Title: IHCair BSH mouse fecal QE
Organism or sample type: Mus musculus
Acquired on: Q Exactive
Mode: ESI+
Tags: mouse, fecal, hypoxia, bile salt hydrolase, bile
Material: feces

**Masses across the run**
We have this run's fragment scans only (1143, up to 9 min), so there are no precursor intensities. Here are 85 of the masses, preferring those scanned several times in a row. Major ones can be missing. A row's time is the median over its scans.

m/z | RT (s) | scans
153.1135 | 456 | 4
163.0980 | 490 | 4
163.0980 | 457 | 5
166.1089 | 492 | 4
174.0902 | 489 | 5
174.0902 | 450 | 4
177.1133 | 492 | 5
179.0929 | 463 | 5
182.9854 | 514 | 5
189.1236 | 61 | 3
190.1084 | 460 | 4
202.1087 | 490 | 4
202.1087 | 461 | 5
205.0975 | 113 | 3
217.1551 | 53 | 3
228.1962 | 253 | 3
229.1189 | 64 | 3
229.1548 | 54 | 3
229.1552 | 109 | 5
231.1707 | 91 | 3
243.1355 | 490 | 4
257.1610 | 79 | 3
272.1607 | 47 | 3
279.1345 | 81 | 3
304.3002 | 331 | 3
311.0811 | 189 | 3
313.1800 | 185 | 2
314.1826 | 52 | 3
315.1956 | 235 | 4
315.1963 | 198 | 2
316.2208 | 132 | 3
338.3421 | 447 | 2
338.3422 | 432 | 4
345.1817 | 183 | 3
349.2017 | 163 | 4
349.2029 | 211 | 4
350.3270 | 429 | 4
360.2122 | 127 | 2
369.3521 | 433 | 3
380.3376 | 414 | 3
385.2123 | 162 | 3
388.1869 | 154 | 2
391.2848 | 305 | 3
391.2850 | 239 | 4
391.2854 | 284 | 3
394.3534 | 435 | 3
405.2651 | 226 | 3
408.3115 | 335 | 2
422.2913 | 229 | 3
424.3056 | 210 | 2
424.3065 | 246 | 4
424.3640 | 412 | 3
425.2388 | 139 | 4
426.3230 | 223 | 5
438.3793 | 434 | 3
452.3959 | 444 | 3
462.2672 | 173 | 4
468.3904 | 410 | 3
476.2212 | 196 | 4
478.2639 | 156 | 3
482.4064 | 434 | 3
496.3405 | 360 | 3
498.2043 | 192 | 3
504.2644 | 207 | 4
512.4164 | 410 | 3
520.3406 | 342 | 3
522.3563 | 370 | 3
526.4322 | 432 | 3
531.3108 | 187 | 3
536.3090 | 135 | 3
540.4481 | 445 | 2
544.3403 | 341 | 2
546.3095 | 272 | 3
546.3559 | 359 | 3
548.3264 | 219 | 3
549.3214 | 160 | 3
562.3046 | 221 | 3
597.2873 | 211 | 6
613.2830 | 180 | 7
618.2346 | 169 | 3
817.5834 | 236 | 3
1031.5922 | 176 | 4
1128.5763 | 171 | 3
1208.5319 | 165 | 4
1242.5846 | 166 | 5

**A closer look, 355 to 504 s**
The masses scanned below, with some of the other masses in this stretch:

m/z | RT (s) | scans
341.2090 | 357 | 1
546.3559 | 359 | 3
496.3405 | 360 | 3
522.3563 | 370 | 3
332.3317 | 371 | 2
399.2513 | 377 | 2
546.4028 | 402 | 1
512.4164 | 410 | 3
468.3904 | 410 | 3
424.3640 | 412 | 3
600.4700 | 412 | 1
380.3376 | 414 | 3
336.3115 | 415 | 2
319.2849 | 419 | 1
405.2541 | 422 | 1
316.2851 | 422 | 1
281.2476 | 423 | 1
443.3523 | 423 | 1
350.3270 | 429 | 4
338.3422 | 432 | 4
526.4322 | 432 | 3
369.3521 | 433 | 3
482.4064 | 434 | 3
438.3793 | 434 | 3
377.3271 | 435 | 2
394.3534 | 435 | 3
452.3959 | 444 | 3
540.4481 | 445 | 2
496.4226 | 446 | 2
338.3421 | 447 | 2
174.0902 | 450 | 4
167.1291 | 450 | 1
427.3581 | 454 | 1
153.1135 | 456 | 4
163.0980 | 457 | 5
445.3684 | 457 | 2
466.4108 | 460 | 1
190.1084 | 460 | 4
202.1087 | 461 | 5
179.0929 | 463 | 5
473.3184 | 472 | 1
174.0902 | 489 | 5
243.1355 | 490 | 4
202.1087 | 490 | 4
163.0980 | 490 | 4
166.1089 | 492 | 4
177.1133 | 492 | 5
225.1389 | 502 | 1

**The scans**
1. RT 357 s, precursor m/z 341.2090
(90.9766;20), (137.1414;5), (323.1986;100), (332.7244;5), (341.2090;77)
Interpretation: Neutral losses: H2O to 323.1986. Ion formula probably C20H30NaO3+. Estimated probability 0.64.

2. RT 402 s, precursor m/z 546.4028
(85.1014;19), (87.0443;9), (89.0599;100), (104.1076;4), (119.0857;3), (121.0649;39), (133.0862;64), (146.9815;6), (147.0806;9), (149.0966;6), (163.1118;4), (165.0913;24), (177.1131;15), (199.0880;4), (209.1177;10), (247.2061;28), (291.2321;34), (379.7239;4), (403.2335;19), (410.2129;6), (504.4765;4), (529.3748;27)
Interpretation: Neutral losses: NH3 to 529.3748. Fragments: 291.2321 C19H31O2+, 247.2061 C17H27O+, 121.0649 C8H9O+. Tentatively CCCCCCCCCc1ccc(OCCOCCOCCOCCOCCOCCOCCO)cc1 or a related isomer (C29H52O8, [M+NH4]+). Estimated probability 0.52. Likely class: Benzene and substituted derivatives.
Candidates for C29H52O8 [M+NH4]+, with the chance of each: CCCCCCCCCc1ccc(OCCOCCOCCOCCOCCOCCOCCO)cc1, p=22%; CCCCCCC(C)(C)c1ccc(OCCOCCOCCOCCOCCOCCOCCO)cc1, p=18%; not listed, p=60%

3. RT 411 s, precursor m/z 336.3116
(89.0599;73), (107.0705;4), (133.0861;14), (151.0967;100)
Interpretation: Likely Triethylene Glycol Monododecyl Ether, CCCCCCCCCCCCOCCOCCOCCO or a close isomer (C18H38O4, [M+NH4]+). Estimated probability 0.77. Likely class: Organooxygen compounds.

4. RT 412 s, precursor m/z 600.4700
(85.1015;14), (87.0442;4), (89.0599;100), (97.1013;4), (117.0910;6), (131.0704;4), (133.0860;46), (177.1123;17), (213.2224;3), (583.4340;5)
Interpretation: Formula C30H62O10, ion [M+NH4]+. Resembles Polidocanol (CCCCCCCCCCCCOCCOCCOCCOCCOCCOCCOCCOCCOCCO) but not peak for peak; possibly an isomer. The spectrum does not place double bonds or branches. Class: Organooxygen compounds.

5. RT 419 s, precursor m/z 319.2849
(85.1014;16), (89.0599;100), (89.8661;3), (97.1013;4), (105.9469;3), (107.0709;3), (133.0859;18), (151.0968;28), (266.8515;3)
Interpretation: Comes out with scan 3, and the two masses fit one molecule, C18H38O4, as [M+NH4]+ there and [M+H]+ here. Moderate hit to Triethylene Glycol Monododecyl Ether, CCCCCCCCCCCCOCCOCCOCCO; C18H38O4 as [M+H]+. The formula is firmer than the structure. Branching and double-bond position are not determined by this spectrum.

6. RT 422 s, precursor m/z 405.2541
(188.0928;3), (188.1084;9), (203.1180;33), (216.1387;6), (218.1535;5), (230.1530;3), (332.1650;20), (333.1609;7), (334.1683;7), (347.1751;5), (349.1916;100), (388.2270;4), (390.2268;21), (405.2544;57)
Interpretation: Fragments: 349.1916 C22H25N2O2+, 347.1751 C22H23N2O2+, 333.1609 C21H21N2O2+, 332.1650 C22H22NO2+, 216.1387 C14H18NO+, 203.1180 C12H15N2O+. Ion formula probably C26H33N2O2+. Estimated probability 0.64.
Candidates for C26H32N2O2 [M+H]+, with the chance of each: CCOc1ccc2c(c1)C(C)=CC(C)(C)N2c1cc(O)cc2c1NC(C)(C)C=C2C, p=17%; not listed, p=83%

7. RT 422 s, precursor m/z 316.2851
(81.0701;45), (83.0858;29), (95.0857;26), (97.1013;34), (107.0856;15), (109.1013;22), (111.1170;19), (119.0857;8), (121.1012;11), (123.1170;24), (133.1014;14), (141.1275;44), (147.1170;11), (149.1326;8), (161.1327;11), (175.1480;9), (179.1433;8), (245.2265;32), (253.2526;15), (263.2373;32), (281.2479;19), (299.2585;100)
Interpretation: Ion formula C18H38NO3+; adduct and structure open. Estimated probability 1.00. Likely class: Fatty Acyls.

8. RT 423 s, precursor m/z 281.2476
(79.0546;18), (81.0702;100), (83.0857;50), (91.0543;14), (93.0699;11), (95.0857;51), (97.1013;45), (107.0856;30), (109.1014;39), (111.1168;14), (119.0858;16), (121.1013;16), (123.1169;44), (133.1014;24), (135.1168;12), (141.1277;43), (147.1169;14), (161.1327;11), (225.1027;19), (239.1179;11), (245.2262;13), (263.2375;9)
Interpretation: Ion formula C18H33O2+; adduct and structure open. Estimated probability 1.00. Likely class: Fatty Acyls.

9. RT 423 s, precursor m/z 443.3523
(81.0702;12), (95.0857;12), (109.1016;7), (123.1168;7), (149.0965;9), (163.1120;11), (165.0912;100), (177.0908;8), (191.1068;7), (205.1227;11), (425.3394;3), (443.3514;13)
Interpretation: Fragments: 165.0912 C10H13O2+, 95.0857 C7H11+, 81.0702 C6H9+. Ion formula C29H47O3+; adduct and structure open. Estimated probability 1.00. Likely class: Prenol lipids.

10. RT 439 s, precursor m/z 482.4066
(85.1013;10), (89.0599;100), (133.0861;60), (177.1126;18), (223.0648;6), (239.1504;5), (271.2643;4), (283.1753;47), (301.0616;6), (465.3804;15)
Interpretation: Likely formula C25H52O7 ([M+NH4]+, ion C25H56NO7+). Estimated probability 0.90. Likely class: Organooxygen compounds.
Candidates for C25H52O7 [M+NH4]+, with the chance of each: CCCCCCCCCCCCCOCCOCCOCCOCCOCCOCCO, p=28%; CCCCCCCCCCCC(C)OCCOCCOCCOCCOCCOCCO (in silico), p=6%; not listed, p=66%

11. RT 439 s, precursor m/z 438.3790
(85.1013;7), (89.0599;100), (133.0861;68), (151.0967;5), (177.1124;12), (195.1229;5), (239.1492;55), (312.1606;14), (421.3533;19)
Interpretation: Peaks explained: 421.3533 C23H49O6+, 239.1492 C10H23O6+, 85.1013 C6H13+. Likely formula C23H48O6 ([M+NH4]+, ion C23H52NO6+). Estimated probability 0.98. Likely class: Organooxygen compounds.

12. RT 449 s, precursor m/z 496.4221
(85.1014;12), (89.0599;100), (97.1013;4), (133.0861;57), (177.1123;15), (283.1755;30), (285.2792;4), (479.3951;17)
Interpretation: Neutral losses: NH3 to 479.3951. Likely formula C26H54O7 ([M+NH4]+, ion C26H58NO7+). Estimated probability 0.90. Likely class: Organooxygen compounds.

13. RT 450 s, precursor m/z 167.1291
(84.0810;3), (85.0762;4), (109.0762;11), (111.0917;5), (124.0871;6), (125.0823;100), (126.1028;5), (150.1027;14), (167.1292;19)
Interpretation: Likely formula C8H14N4 ([M+H]+, ion C8H15N4+). Estimated probability 0.89.

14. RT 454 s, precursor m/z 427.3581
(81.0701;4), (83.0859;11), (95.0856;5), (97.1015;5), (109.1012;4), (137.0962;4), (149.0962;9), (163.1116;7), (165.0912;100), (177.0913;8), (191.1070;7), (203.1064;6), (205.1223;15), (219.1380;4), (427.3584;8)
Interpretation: Ion formula C29H47O2+; adduct and structure open. Estimated probability 0.94. Likely class: Prenol lipids.

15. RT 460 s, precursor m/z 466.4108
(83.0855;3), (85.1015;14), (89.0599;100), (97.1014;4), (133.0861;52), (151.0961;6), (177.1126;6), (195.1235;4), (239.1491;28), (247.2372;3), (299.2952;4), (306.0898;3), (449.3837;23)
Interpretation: Neutral losses: NH3 to 449.3837. Tentatively CCCCCCCCCCCCCCCOCCOCCOCCOCCOCCO or a related isomer (C25H52O6, [M+NH4]+). Estimated probability 0.53. Likely class: Organooxygen compounds.

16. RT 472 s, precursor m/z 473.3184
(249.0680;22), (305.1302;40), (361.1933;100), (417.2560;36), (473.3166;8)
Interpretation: Likely formula C29H45O3P ([M+H]+, ion C29H46O3P+). Estimated probability 0.92. Likely class: Benzene and substituted derivatives.
Candidates for C29H45O3P [M+H]+, with the chance of each: CC(C)(C)c1ccc(OP(C)(=O)Oc2ccc(C(C)(C)C)cc2C(C)(C)C)c(C(C)(C)C)c1, p=25%; bis(2,4-ditert-butylphenyl) methyl phosphite, COP(Oc1ccc(C(C)(C)C)cc1C(C)(C)C)Oc1ccc(C(C)(C)C)cc1C(C)(C)C, p=14%; Cc1cc(C(C)(C)C)c(OP(O)Oc2ccc(C(C)(C)C)cc2C(C)(C)C)c(C(C)(C)C)c1, p=11%; not listed, p=50%

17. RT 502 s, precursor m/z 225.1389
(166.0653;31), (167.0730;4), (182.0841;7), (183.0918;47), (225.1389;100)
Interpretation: Likely formula C15H16N2 ([M+H]+, ion C15H17N2+). Estimated probability 0.99.

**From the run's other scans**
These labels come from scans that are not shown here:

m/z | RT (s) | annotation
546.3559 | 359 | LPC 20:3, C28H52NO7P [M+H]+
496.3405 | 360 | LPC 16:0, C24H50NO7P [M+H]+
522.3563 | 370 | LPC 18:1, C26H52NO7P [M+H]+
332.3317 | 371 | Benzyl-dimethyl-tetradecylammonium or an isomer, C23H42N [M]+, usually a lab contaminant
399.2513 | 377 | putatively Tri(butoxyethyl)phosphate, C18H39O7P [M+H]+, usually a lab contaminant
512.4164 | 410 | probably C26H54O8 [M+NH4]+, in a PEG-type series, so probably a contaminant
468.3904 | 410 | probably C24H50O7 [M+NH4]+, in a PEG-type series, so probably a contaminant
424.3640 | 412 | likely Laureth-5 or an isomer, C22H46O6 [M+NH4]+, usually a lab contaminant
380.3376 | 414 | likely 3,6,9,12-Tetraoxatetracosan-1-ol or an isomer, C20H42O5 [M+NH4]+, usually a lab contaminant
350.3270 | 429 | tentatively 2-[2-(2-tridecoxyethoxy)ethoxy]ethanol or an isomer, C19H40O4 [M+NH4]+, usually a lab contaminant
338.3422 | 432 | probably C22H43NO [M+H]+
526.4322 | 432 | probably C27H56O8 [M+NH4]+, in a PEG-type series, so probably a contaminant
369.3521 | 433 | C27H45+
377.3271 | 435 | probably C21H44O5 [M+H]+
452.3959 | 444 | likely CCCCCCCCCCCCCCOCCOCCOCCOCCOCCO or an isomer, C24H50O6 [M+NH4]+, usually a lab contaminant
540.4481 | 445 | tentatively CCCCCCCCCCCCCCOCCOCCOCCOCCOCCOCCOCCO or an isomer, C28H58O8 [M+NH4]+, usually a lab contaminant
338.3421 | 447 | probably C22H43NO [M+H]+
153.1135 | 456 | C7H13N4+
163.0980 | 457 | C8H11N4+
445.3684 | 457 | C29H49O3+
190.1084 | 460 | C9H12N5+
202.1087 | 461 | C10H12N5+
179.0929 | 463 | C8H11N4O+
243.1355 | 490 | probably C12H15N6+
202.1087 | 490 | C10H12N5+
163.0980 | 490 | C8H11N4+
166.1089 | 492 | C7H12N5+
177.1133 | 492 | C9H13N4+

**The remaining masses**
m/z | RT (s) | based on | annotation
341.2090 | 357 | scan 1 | tentatively C20H30NaO3+
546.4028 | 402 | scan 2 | tentatively CCCCCCCCCc1ccc(OCCOCCOCCOCCOCCOCCOCCO)cc1 or an isomer, C29H52O8 [M+NH4]+, usually a lab contaminant
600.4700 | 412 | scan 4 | tentatively Polidocanol or an isomer, C30H62O10 [M+NH4]+, usually a lab contaminant
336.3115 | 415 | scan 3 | likely Triethylene Glycol Monododecyl Ether or an isomer, C18H38O4 [M+NH4]+, usually a lab contaminant
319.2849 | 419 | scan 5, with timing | probably [M+H]+ of the molecule that gives 336.3115 (likely Triethylene Glycol Monododecyl Ether or an isomer), usually a lab contaminant
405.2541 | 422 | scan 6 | tentatively C26H33N2O2+
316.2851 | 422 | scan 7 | C18H38NO3+
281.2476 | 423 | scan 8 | C18H33O2+
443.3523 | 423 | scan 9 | C29H47O3+
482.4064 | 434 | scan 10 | probably C25H52O7 [M+NH4]+, in a PEG-type series, so probably a contaminant
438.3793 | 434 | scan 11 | probably C23H48O6 [M+NH4]+, in a PEG-type series, so probably a contaminant
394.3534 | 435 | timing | probably [M+NH4]+ of the molecule that gives 377.3271 (C21H44O5)
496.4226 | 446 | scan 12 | probably C26H54O7 [M+NH4]+, in a PEG-type series, so probably a contaminant
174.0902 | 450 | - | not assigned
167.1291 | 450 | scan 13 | probably C8H14N4 [M+H]+
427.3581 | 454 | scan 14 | C29H47O2+
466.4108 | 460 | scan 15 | tentatively CCCCCCCCCCCCCCCOCCOCCOCCOCCOCCO or an isomer, C25H52O6 [M+NH4]+, usually a lab contaminant
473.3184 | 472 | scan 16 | probably C29H45O3P [M+H]+
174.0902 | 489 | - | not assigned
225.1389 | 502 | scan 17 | probably C15H16N2 [M+H]+

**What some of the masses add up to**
- At 415 s, 2 masses probably come from one molecule, likely Triethylene Glycol Monododecyl Ether or an isomer (C18H38O4), usually a lab contaminant: 336.3115 [M+NH4]+ and 319.2849 [M+H]+.
- At 435 s, 2 masses probably come from one molecule, C21H44O5: 377.3271 [M+H]+ and 394.3534 [M+NH4]+.